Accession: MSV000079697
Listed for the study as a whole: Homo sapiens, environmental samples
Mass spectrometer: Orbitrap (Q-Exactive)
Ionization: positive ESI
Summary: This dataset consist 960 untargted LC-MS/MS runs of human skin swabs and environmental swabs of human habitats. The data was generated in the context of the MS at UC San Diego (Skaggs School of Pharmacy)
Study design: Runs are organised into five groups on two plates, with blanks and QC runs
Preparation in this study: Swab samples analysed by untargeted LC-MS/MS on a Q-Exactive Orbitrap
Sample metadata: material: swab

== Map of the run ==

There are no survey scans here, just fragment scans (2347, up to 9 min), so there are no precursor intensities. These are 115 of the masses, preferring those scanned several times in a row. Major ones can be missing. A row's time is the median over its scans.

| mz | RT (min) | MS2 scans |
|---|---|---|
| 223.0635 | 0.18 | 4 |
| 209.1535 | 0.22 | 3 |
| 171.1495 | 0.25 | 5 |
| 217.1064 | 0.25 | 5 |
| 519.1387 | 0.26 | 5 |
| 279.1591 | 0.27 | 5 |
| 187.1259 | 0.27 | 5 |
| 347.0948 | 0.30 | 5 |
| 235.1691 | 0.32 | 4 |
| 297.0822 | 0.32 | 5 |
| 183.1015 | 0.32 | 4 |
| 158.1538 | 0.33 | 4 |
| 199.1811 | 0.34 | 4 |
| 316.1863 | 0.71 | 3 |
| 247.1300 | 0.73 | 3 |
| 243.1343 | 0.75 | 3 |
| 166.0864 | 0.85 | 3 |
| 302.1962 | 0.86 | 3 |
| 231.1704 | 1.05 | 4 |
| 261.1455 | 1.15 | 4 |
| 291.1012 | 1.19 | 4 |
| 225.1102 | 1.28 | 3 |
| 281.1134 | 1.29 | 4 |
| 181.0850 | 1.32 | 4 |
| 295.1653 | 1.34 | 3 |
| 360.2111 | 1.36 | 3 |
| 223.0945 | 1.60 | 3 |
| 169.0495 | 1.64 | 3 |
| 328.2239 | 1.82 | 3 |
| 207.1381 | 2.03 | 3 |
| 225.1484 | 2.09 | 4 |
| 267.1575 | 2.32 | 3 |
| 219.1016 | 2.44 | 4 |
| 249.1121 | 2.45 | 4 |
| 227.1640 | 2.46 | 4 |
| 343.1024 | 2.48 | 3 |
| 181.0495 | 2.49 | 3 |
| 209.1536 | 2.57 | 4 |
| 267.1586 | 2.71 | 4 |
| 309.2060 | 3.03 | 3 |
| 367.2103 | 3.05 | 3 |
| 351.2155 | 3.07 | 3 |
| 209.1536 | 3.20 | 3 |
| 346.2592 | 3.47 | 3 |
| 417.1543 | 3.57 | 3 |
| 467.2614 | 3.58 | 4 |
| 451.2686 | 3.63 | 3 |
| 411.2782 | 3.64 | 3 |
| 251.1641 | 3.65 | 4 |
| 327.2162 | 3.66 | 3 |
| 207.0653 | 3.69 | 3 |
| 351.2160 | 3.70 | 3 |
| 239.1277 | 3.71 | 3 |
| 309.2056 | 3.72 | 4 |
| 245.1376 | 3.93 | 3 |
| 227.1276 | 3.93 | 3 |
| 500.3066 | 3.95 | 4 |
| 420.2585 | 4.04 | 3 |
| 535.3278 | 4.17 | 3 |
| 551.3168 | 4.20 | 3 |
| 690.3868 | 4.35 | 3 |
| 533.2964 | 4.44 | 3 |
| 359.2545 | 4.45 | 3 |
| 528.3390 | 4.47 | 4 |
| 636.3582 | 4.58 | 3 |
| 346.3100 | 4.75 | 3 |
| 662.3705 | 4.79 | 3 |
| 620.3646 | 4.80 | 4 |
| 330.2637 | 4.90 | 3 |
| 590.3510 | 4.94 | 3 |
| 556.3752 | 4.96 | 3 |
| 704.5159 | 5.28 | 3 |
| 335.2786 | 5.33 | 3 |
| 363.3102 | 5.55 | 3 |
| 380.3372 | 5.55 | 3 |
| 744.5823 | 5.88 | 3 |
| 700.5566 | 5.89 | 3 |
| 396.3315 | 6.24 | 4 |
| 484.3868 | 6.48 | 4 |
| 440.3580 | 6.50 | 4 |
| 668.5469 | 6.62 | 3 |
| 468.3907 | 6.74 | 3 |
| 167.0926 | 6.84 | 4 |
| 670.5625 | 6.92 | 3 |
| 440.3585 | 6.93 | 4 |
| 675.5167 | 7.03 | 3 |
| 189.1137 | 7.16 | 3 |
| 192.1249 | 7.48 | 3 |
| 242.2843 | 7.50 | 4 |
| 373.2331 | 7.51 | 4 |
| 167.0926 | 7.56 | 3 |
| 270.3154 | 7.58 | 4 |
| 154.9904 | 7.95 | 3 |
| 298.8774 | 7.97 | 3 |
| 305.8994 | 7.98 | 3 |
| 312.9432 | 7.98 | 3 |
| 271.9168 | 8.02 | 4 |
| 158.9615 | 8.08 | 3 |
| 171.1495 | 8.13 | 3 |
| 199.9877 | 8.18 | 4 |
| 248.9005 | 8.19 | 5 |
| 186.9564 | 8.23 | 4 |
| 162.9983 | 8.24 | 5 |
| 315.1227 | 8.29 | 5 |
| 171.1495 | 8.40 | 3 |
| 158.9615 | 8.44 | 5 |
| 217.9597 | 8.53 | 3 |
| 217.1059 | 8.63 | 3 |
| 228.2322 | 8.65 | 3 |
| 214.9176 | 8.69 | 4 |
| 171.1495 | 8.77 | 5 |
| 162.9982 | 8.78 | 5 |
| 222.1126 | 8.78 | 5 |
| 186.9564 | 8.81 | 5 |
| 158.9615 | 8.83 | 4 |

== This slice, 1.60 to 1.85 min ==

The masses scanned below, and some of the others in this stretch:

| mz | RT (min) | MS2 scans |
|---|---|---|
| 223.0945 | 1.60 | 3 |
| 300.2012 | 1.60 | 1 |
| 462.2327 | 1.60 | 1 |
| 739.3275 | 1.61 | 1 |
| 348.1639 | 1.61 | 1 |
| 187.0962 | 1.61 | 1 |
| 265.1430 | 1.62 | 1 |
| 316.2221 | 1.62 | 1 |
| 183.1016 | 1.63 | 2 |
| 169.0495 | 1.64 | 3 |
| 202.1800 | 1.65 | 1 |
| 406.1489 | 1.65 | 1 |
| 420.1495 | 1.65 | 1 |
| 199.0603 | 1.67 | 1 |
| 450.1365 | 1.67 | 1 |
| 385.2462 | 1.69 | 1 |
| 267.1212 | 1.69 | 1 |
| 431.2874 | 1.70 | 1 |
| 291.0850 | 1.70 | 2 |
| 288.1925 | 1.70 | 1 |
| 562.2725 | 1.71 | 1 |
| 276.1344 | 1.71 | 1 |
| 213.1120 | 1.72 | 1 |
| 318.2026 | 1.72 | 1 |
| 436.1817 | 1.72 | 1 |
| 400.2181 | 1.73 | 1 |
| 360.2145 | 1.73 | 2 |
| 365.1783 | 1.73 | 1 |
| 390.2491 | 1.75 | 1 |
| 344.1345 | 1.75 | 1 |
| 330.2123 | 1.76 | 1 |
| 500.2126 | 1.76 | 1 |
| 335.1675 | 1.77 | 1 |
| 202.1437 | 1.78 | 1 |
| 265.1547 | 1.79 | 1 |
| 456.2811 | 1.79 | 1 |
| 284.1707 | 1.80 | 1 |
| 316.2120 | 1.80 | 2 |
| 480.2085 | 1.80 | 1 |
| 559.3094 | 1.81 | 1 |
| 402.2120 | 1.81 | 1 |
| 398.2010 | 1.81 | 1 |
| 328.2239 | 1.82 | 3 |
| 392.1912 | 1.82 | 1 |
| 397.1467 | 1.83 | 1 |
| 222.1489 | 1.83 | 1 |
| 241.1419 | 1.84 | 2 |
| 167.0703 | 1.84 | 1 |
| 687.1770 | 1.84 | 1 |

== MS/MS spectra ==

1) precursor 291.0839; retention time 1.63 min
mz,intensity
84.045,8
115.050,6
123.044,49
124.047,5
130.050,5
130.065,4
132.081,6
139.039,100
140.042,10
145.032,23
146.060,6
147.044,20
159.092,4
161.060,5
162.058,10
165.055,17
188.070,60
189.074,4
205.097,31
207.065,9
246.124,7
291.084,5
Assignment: Fragments with one fitting formula: 139.039 C7H7O3+, 132.081 C9H10N+, 130.050 C5H8NO3+, 123.044 C7H7O2+, 115.050 C4H7N2O2+, 84.045 C4H6NO+. Formula: undetermined. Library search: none.

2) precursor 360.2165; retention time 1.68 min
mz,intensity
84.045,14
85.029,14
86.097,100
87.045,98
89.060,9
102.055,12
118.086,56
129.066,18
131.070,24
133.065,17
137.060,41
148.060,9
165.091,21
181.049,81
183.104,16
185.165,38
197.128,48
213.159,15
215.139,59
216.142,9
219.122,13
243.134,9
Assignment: Best ion formula, uncertain: C21H30NO4+. Confidence 0.57.
Annotated peaks:
- 84.045 = C4H6NO+
- 85.029 = C4H5O2+
- 86.097 = C5H12N+
- 87.045 = C4H7O2+
- 102.055 = C4H8NO2+
- 118.086 = C5H12NO2+
- 131.070 = C6H11O3+
- 133.065 = C9H9O+
- 137.060 = C8H9O2+
- 148.060 = C5H10NO4+
- 165.091 = C10H13O2+
- 181.049 = C9H9O4+
- 183.104 = C13H13N+•

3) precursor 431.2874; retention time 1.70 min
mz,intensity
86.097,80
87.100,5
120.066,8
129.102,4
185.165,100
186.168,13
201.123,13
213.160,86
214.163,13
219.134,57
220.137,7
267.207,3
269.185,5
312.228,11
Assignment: Likely formula C20H38N4O6 ([M+H]+, ion C20H39N4O6+). Confidence 0.81. Likely class: Polypeptides.
Annotated peaks:
- 86.097 = C5H12N+
- 120.066 = C4H10NO3+
- 129.102 = C6H13N2O+
- 185.165 = C10H21N2O+
- 201.123 = C9H17N2O3+
- 213.160 = C11H21N2O2+
- 219.134 = C9H19N2O4+
- 269.185 = C14H25N2O3+
- 312.228 = C16H30N3O3+

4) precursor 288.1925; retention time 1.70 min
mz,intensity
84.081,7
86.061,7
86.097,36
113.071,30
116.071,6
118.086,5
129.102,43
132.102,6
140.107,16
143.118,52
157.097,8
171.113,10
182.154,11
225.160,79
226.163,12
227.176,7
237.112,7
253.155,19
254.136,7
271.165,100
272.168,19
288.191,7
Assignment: Best ion formula, uncertain: C13H26N3O4+. Confidence 0.78.
Annotated peaks:
- 84.081 = C5H10N+
- 86.061 = C4H8NO+
- 86.097 = C5H12N+
- 113.071 = C5H9N2O+
- 116.071 = C5H10NO2+
- 118.086 = C5H12NO2+
- 129.102 = C6H13N2O+
- 132.102 = C6H14NO2+
- 140.107 = C8H14NO+
- 143.118 = C7H15N2O+
- 157.097 = C7H13N2O2+
- 171.113 = C8H15N2O2+
- 182.154 = C11H20NO+
- 225.160 = C12H21N2O2+ (CH5NO2 lost)
- 227.176 = C12H23N2O2+ (CH3NO2 lost)
- 253.155 = C13H21N2O3+ (H2O + NH3 lost)
- 271.165 = C13H23N2O4+ (NH3 lost)
- 288.191 = precursor

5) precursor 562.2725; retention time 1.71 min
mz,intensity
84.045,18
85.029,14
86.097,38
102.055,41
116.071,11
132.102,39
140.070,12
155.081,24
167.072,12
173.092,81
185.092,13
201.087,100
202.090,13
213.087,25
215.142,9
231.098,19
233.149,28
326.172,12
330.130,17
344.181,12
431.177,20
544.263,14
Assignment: Best ion formula, uncertain: C23H40N5O11+. Confidence 0.71.
Annotated peaks:
- 84.045 = C4H6NO+
- 85.029 = C4H5O2+
- 86.097 = C5H12N+
- 102.055 = C4H8NO2+
- 116.071 = C5H10NO2+
- 132.102 = C6H14NO2+
- 140.070 = C7H10NO2+
- 155.081 = C7H11N2O2+
- 173.092 = C7H13N2O3+
- 185.092 = C8H13N2O3+
- 201.087 = C8H13N2O4+
- 213.087 = C9H13N2O4+
- 231.098 = C9H15N2O5+
- 233.149 = C10H21N2O4+
- 330.130 = C13H20N3O7+
- 344.181 = C15H26N3O6+
- 431.177 = C17H27N4O9+
- 544.263 = C23H38N5O10+ (H2O lost)

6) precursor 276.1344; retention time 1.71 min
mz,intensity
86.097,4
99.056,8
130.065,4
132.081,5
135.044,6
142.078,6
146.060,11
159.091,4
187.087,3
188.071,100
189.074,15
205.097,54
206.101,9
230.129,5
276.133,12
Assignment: Likely Alanyl-tryptophan, CC(N)C(=O)NC(Cc1c[nH]c2ccccc12)C(=O)O or a close isomer (C14H17N3O3, [M+H]+). Confidence 0.73.
Annotated peaks:
- 86.097 = C5H12N+
- 99.056 = C4H7N2O+
- 130.065 = C9H8N+
- 132.081 = C9H10N+
- 135.044 = C8H7O2+
- 146.060 = C9H8NO+
- 159.091 = C10H11N2+
- 188.071 = C11H10NO2+ (C3H8N2O lost)
- 205.097 = C11H13N2O2+ (C3H5NO lost)
- 230.129 = C13H16N3O+ (CH2O2 lost)
- 276.133 = precursor

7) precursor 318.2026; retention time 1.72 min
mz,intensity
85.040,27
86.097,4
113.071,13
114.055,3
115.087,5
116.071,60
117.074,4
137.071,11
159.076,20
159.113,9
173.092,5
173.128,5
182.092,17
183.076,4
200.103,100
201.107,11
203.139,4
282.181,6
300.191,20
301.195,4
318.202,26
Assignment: Best ion formula, uncertain: C14H28N3O5+. Confidence 0.61.
Annotated peaks:
- 85.040 = C3H5N2O+
- 86.097 = C5H12N+
- 113.071 = C5H9N2O+
- 115.087 = C5H11N2O+
- 116.071 = C5H10NO2+
- 137.071 = C7H9N2O+
- 159.076 = C6H11N2O3+
- 159.113 = C7H15N2O2+
- 173.092 = C7H13N2O3+
- 173.128 = C8H17N2O2+
- 200.103 = C8H14N3O3+
- 203.139 = C9H19N2O3+
- 282.181 = C14H24N3O3+ (2 H2O lost)
- 300.191 = C14H26N3O4+ (H2O lost)
- 318.202 = precursor

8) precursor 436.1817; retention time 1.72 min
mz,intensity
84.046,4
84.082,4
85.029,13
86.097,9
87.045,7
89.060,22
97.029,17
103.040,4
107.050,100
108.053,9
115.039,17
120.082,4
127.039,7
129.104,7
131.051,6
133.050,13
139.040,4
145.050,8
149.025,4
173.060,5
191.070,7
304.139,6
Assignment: Likely formula C18H26O11 ([M+NH4]+, ion C18H30NO11+). Confidence 0.90.
Annotated peaks:
- 85.029 = C4H5O2+
- 87.045 = C4H7O2+
- 89.060 = C4H9O2+
- 97.029 = C5H5O2+
- 107.050 = C7H7O+
- 115.039 = C5H7O3+
- 127.039 = C6H7O3+
- 133.050 = C5H9O4+
- 145.050 = C6H9O4+
- 173.060 = C11H9O2+
- 191.070 = C11H11O3+
- 304.139 = C13H22NO7+
Candidates for C18H26O11 [M+NH4]+, with the chance of each:
- OCc1ccccc1OC1OC(COC2OCC(O)(CO)C2O)C(O)C(O)C1O, p=0.06
- OCc1ccc(OC2OC(COC3OCC(O)(CO)C3O)C(O)C(O)C2O)cc1, p=0.06
- OCC1(O)COC(OCC2OC(OCc3ccc(O)cc3)C(O)C(O)C2O)C1O, p=0.06
- OCC1OC(OCc2ccc(O)cc2)C(O)C(O)C1(O)C1OCC(O)(CO)C1O, p=0.04
- something else, p=0.78

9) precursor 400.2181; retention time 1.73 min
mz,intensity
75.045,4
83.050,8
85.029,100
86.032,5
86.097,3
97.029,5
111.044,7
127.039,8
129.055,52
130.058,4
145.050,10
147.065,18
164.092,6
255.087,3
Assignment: Likely formula C16H30O10 ([M+NH4]+, ion C16H34NO10+). Confidence 0.94.
Annotated peaks:
- 75.045 = C3H7O2+
- 83.050 = C5H7O+
- 85.029 = C4H5O2+
- 97.029 = C5H5O2+
- 111.044 = C6H7O2+
- 127.039 = C6H7O3+
- 129.055 = C6H9O3+
- 145.050 = C6H9O4+
- 147.065 = C6H11O4+
- 164.092 = C6H14NO4+
Candidates for C16H30O10 [M+NH4]+, with the chance of each:
- CCCCOC1OC(COC2OC(C)C(O)C(O)C2O)C(O)C(O)C1O (in silico), p=0.08
- CC1OC(OCC2OC(OC(C)(C)C)C(O)C(O)C2O)C(O)C(O)C1O, p=0.06
- CCCCOC1OC(CO)C(O)C(O)C1OC1OC(C)C(O)C(O)C1O (in silico), p=0.04
- CCC(C)OC1OC(COC2OC(C)C(O)C(O)C2O)C(O)C(O)C1O (in silico), p=0.03
- something else, p=0.79

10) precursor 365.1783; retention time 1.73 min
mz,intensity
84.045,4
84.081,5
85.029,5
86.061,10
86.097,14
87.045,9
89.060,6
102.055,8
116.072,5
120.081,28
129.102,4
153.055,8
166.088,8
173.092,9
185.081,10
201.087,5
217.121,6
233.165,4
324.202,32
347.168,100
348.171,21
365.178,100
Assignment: Losses from the precursor: H2O to 347.168. Fragments with one fitting formula: 173.092 C7H13N2O3+, 120.081 C8H10N+, 102.055 C4H8NO2+, 89.060 C4H9O2+, 87.045 C4H7O2+, 86.097 C5H12N+, 86.061 C4H8NO+. Formula: undetermined. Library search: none.

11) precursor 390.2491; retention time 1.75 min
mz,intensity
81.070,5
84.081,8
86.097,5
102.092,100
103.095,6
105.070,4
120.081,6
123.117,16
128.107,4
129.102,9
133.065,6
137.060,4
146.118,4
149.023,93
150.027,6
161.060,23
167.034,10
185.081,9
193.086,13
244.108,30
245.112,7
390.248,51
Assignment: Likely formula C19H35NO7 ([M+H]+, ion C19H36NO7+). Confidence 0.77.
Annotated peaks:
- 81.070 = C6H9+
- 84.081 = C5H10N+
- 86.097 = C5H12N+
- 102.092 = C5H12NO+
- 120.081 = C8H10N+
- 123.117 = C9H15+
- 128.107 = C7H14NO+
- 133.065 = C9H9O+
- 137.060 = C8H9O2+
- 149.023 = C8H5O3+
- 161.060 = C10H9O2+
- 167.034 = C8H7O4+
- 185.081 = C9H13O4+
- 193.086 = C11H13O3+
- 390.248 = precursor
Candidates for C19H35NO7 [M+H]+, with the chance of each:
- CC1(C)CC(OC(=O)CCC(=O)OCCOCCO)CC(C)(C)N1CCO (in silico), p=0.13
- something else, p=0.87

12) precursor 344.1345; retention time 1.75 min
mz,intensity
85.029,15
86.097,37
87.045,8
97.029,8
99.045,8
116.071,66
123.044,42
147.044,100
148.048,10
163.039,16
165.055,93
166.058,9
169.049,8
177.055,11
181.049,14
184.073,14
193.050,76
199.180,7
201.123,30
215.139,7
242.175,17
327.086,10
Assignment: The ion is C15H22NO8+. Confidence 1.00.
Annotated peaks:
- 85.029 = C4H5O2+
- 87.045 = C4H7O2+
- 97.029 = C5H5O2+
- 99.045 = C5H7O2+
- 123.044 = C7H7O2+
- 147.044 = C9H7O2+
- 163.039 = C9H7O3+
- 165.055 = C9H9O3+
- 169.049 = C8H9O4+
- 177.055 = C10H9O3+
- 181.049 = C9H9O4+
- 193.050 = C10H9O4+

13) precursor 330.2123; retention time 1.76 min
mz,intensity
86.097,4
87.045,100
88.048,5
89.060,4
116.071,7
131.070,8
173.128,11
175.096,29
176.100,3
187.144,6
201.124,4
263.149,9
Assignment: Best ion formula, uncertain: C13H32NO8+. This ion alone may not settle the call. Confidence 0.69.
Annotated peaks:
- 87.045 = C4H7O2+
- 89.060 = C4H9O2+
- 116.071 = C5H10NO2+
- 131.070 = C6H11O3+
- 175.096 = C8H15O4+
- 263.149 = C12H23O6+

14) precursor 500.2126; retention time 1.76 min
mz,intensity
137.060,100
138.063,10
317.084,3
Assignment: Likely formula C23H30O11 ([M+NH4]+, ion C23H34NO11+). Confidence 0.99.
Annotated peaks:
- 137.060 = C8H9O2+
Candidates for C23H30O11 [M+NH4]+, with the chance of each:
- Hovetrichoside A, COc1cc(C(CO)C(OC2OC(CO)C(O)C(O)C2O)c2ccc(O)c(OC)c2)ccc1O, p=0.12
- COc1cc(C(CO)C(O)c2ccc(OC3OC(CO)C(O)C(O)C3O)c(OC)c2)ccc1O, p=0.11
- something else, p=0.77

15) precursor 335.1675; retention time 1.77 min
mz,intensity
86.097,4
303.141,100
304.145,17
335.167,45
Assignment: Losses from the precursor: CH4O to 303.141. Formula: undetermined. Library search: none.

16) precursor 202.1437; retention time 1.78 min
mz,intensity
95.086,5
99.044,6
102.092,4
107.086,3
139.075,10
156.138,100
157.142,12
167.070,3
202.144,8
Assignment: Likely formula C10H19NO3 ([M+H]+, ion C10H20NO3+). Confidence 0.85. Likely class: Carboxylic acids and derivatives.
Annotated peaks:
- 95.086 = C7H11+
- 99.044 = C5H7O2+
- 102.092 = C5H12NO+
- 139.075 = C8H11O2+
- 156.138 = C9H18NO+ (CH2O2 lost)
- 202.144 = precursor

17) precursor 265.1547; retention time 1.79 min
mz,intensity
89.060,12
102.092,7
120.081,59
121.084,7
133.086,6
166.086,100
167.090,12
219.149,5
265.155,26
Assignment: Tentatively 2-(5-aminopentanoylamino)-3-phenylpropanoic acid, NCCCCC(=O)NC(Cc1ccccc1)C(=O)O or a related isomer (C14H20N2O3, [M+H]+). Confidence 0.51. Likely class: Carboxylic acids and derivatives.
Annotated peaks:
- 102.092 = C5H12NO+
- 120.081 = C8H10N+
- 166.086 = C9H12NO2+ (C5H9NO lost)
- 219.149 = C13H19N2O+ (CH2O2 lost)
- 265.155 = precursor
Candidates for C14H20N2O3 [M+H]+, with the chance of each:
- 2-(5-aminopentanoylamino)-3-phenylpropanoic acid, NCCCCC(=O)NC(Cc1ccccc1)C(=O)O, p=0.24
- 2-(4-aminopentanoylamino)-3-phenylpropanoic acid, CC(N)CCC(=O)NC(Cc1ccccc1)C(=O)O, p=0.11
- 2-[(4-amino-2-methylbutanoyl)amino]-3-phenylpropanoic acid, CC(CCN)C(=O)NC(Cc1ccccc1)C(=O)O, p=0.04
- something else, p=0.61

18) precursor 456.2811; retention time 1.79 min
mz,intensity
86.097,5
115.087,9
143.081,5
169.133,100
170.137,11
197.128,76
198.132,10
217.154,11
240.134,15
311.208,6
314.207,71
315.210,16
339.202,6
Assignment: Tentatively CC(N)C(=O)NC(C)C(=O)N1CCCC1C(=O)NC(C(=O)NC(C(=O)O)C(C)C)C(C)C or a related isomer (C21H37N5O6, [M+H]+). Confidence 0.61. Likely class: Polypeptides.
Annotated peaks:
- 86.097 = C5H12N+
- 115.087 = C5H11N2O+
- 143.081 = C6H11N2O2+
- 169.133 = C9H17N2O+
- 197.128 = C10H17N2O2+
- 217.154 = C10H21N2O3+
- 240.134 = C11H18N3O3+
- 311.208 = C15H27N4O3+
- 314.207 = C15H28N3O4+
- 339.202 = C16H27N4O4+

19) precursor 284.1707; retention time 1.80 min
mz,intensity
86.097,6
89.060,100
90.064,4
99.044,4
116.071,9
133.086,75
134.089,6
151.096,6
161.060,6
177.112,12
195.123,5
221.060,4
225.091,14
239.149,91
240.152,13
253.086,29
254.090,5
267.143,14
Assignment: Likely formula C11H22O7 ([M+NH4]+, ion C11H26NO7+). Confidence 0.77.
Annotated peaks:
- 89.060 = C4H9O2+
- 133.086 = C6H13O3+
- 151.096 = C6H15O4+
- 177.112 = C8H17O4+
- 195.123 = C8H19O5+ (C3H7NO2 lost)
- 239.149 = C10H23O6+ (CH3NO lost)
- 267.143 = C11H23O7+ (NH3 lost)
Candidates for C11H22O7 [M+NH4]+, with the chance of each:
- O=COCCOCCOCCOCCOCCO (in silico), p=0.20
- something else, p=0.80

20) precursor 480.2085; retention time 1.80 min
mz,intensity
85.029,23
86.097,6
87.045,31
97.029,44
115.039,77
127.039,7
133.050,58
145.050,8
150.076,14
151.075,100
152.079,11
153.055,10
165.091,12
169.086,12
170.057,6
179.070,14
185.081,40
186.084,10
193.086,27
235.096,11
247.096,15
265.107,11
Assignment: Tentatively COc1cc(CCOC2OC(COC3OCC(O)(CO)C3O)C(O)C(O)C2O)ccc1O or a related isomer (C20H30O12, [M+NH4]+). Confidence 0.51.
Annotated peaks:
- 85.029 = C4H5O2+
- 87.045 = C4H7O2+
- 97.029 = C5H5O2+
- 115.039 = C5H7O3+
- 127.039 = C6H7O3+
- 133.050 = C5H9O4+
- 145.050 = C6H9O4+
- 150.076 = C5H12NO4+
- 151.075 = C9H11O2+
- 153.055 = C8H9O3+
- 165.091 = C10H13O2+
- 169.086 = C9H13O3+
- 179.070 = C10H11O3+
- 185.081 = C9H13O4+
- 193.086 = C11H13O3+
- 235.096 = C13H15O4+
- 247.096 = C14H15O4+
Candidates for C20H30O12 [M+NH4]+, with the chance of each:
- COc1cc(CCOC2OC(COC3OCC(O)(CO)C3O)C(O)C(O)C2O)ccc1O, p=0.13
- COc1cc(CCO)ccc1OC1OC(COC2OCC(O)(CO)C2O)C(O)C(O)C1O, p=0.05
- something else, p=0.82

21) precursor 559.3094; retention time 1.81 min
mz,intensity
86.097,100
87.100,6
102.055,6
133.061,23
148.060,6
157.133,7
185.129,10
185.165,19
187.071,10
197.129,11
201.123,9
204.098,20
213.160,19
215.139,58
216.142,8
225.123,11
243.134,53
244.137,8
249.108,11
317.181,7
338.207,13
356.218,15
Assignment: Likely formula C24H42N6O9 ([M+H]+, ion C24H43N6O9+). Confidence 0.96. Likely class: Carboxylic acids and derivatives.
Annotated peaks:
- 86.097 = C5H12N+
- 102.055 = C4H8NO2+
- 133.061 = C4H9N2O3+
- 148.060 = C5H10NO4+
- 157.133 = C8H17N2O+
- 185.129 = C9H17N2O2+
- 185.165 = C10H21N2O+
- 187.071 = C7H11N2O4+
- 197.129 = C10H17N2O2+
- 201.123 = C9H17N2O3+
- 204.098 = C7H14N3O4+
- 213.160 = C11H21N2O2+
- 215.139 = C10H19N2O3+
- 225.123 = C11H17N2O3+
- 243.134 = C11H19N2O4+
- 249.108 = C9H17N2O6+
- 317.181 = C13H25N4O5+
- 338.207 = C17H28N3O4+
- 356.218 = C17H30N3O5+

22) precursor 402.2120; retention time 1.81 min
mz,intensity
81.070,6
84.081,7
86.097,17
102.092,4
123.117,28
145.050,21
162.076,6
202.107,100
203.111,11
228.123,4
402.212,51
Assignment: Likely formula C19H31NO8 ([M+H]+, ion C19H32NO8+). Confidence 0.96. Likely class: Carboxylic acids and derivatives.
Annotated peaks:
- 81.070 = C6H9+
- 84.081 = C5H10N+
- 86.097 = C5H12N+
- 102.092 = C5H12NO+
- 123.117 = C9H15+
- 145.050 = C6H9O4+
- 162.076 = C6H12NO4+
- 202.107 = C9H16NO4+
- 402.212 = precursor
Candidates for C19H31NO8 [M+H]+, with the chance of each:
- CC1(C)CC(OC(=O)CCC(=O)O)CC(C)(C)N1CCOC(=O)CCC(=O)O (in silico), p=0.22
- something else, p=0.78

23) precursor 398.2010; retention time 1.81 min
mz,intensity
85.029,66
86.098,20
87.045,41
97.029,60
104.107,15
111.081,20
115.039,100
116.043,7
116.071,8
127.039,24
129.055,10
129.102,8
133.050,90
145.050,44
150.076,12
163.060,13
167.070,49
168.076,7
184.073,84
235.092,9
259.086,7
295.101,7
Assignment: Fragments with one fitting formula: 163.060 C6H11O5+, 129.102 C6H13N2O+, 129.055 C6H9O3+, 127.039 C6H7O3+, 116.071 C5H10NO2+, 115.039 C5H7O3+, 111.081 C7H11O+, 104.107 C5H14NO+, 97.029 C5H5O2+, 87.045 C4H7O2+, 85.029 C4H5O2+. Formula: undetermined. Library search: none.

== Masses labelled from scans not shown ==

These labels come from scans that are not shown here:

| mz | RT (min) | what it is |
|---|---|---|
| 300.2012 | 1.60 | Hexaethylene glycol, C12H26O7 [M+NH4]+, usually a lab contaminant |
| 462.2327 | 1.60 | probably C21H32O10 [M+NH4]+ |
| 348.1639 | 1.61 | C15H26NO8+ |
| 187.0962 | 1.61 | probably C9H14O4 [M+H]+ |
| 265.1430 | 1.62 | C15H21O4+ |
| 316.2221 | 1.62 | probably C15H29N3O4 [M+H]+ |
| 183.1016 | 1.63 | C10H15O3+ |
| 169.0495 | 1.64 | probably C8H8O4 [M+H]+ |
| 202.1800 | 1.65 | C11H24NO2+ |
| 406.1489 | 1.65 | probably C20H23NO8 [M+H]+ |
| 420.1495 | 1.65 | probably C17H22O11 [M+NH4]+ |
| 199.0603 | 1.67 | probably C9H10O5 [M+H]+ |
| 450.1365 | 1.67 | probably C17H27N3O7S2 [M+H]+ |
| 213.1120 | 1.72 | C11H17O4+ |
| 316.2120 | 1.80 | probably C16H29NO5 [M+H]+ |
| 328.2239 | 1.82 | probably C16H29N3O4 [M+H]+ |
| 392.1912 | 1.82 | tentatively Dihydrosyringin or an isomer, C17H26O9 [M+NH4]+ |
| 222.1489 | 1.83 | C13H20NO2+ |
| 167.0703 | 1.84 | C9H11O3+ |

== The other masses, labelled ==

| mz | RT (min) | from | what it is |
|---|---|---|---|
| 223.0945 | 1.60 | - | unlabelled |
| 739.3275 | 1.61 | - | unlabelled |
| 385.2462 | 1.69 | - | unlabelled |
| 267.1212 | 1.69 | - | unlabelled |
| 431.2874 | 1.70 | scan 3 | probably C20H38N4O6 [M+H]+ |
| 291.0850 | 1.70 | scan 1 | unlabelled |
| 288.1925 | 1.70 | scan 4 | tentatively C13H26N3O4+ |
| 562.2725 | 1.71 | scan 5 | tentatively C23H40N5O11+ |
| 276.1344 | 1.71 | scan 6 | likely Alanyl-tryptophan or an isomer, C14H17N3O3 [M+H]+ |
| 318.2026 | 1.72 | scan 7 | tentatively C14H28N3O5+ |
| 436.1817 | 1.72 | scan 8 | probably C18H26O11 [M+NH4]+ |
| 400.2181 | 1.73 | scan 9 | probably C16H30O10 [M+NH4]+ |
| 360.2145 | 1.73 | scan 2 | tentatively C21H30NO4+ |
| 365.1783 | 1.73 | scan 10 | unlabelled |
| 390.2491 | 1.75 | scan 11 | probably C19H35NO7 [M+H]+ |
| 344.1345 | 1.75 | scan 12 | C15H22NO8+ |
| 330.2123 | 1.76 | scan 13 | tentatively C13H32NO8+ |
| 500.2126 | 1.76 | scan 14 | probably C23H30O11 [M+NH4]+ |
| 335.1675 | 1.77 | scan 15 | unlabelled |
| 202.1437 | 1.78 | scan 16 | probably C10H19NO3 [M+H]+ |
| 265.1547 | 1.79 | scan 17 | tentatively 2-(5-aminopentanoylamino)-3-phenylpropanoic acid or an isomer, C14H20N2O3 [M+H]+ |
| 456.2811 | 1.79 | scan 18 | tentatively CC(N)C(=O)NC(C)C(=O)N1CCCC1C(=O)NC(C(=O)NC(C(=O)O)C(C)C)C(C)C or an isomer, C21H37N5O6 [M+H]+ |
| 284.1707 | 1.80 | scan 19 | probably C11H22O7 [M+NH4]+ |
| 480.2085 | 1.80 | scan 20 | tentatively COc1cc(CCOC2OC(COC3OCC(O)(CO)C3O)C(O)C(O)C2O)ccc1O or an isomer, C20H30O12 [M+NH4]+ |
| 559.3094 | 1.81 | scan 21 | probably C24H42N6O9 [M+H]+ |
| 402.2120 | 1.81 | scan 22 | probably C19H31NO8 [M+H]+ |
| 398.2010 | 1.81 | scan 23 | unlabelled |
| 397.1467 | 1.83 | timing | probably [M+Na]+ of the molecule that gives 392.1912 (tentatively Dihydrosyringin or an isomer) |
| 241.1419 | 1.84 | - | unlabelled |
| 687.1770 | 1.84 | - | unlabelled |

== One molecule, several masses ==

- At 1.82 min, 2 masses probably come from one molecule, tentatively Dihydrosyringin or an isomer (C17H26O9): 392.1912 [M+NH4]+ and 397.1467 [M+Na]+.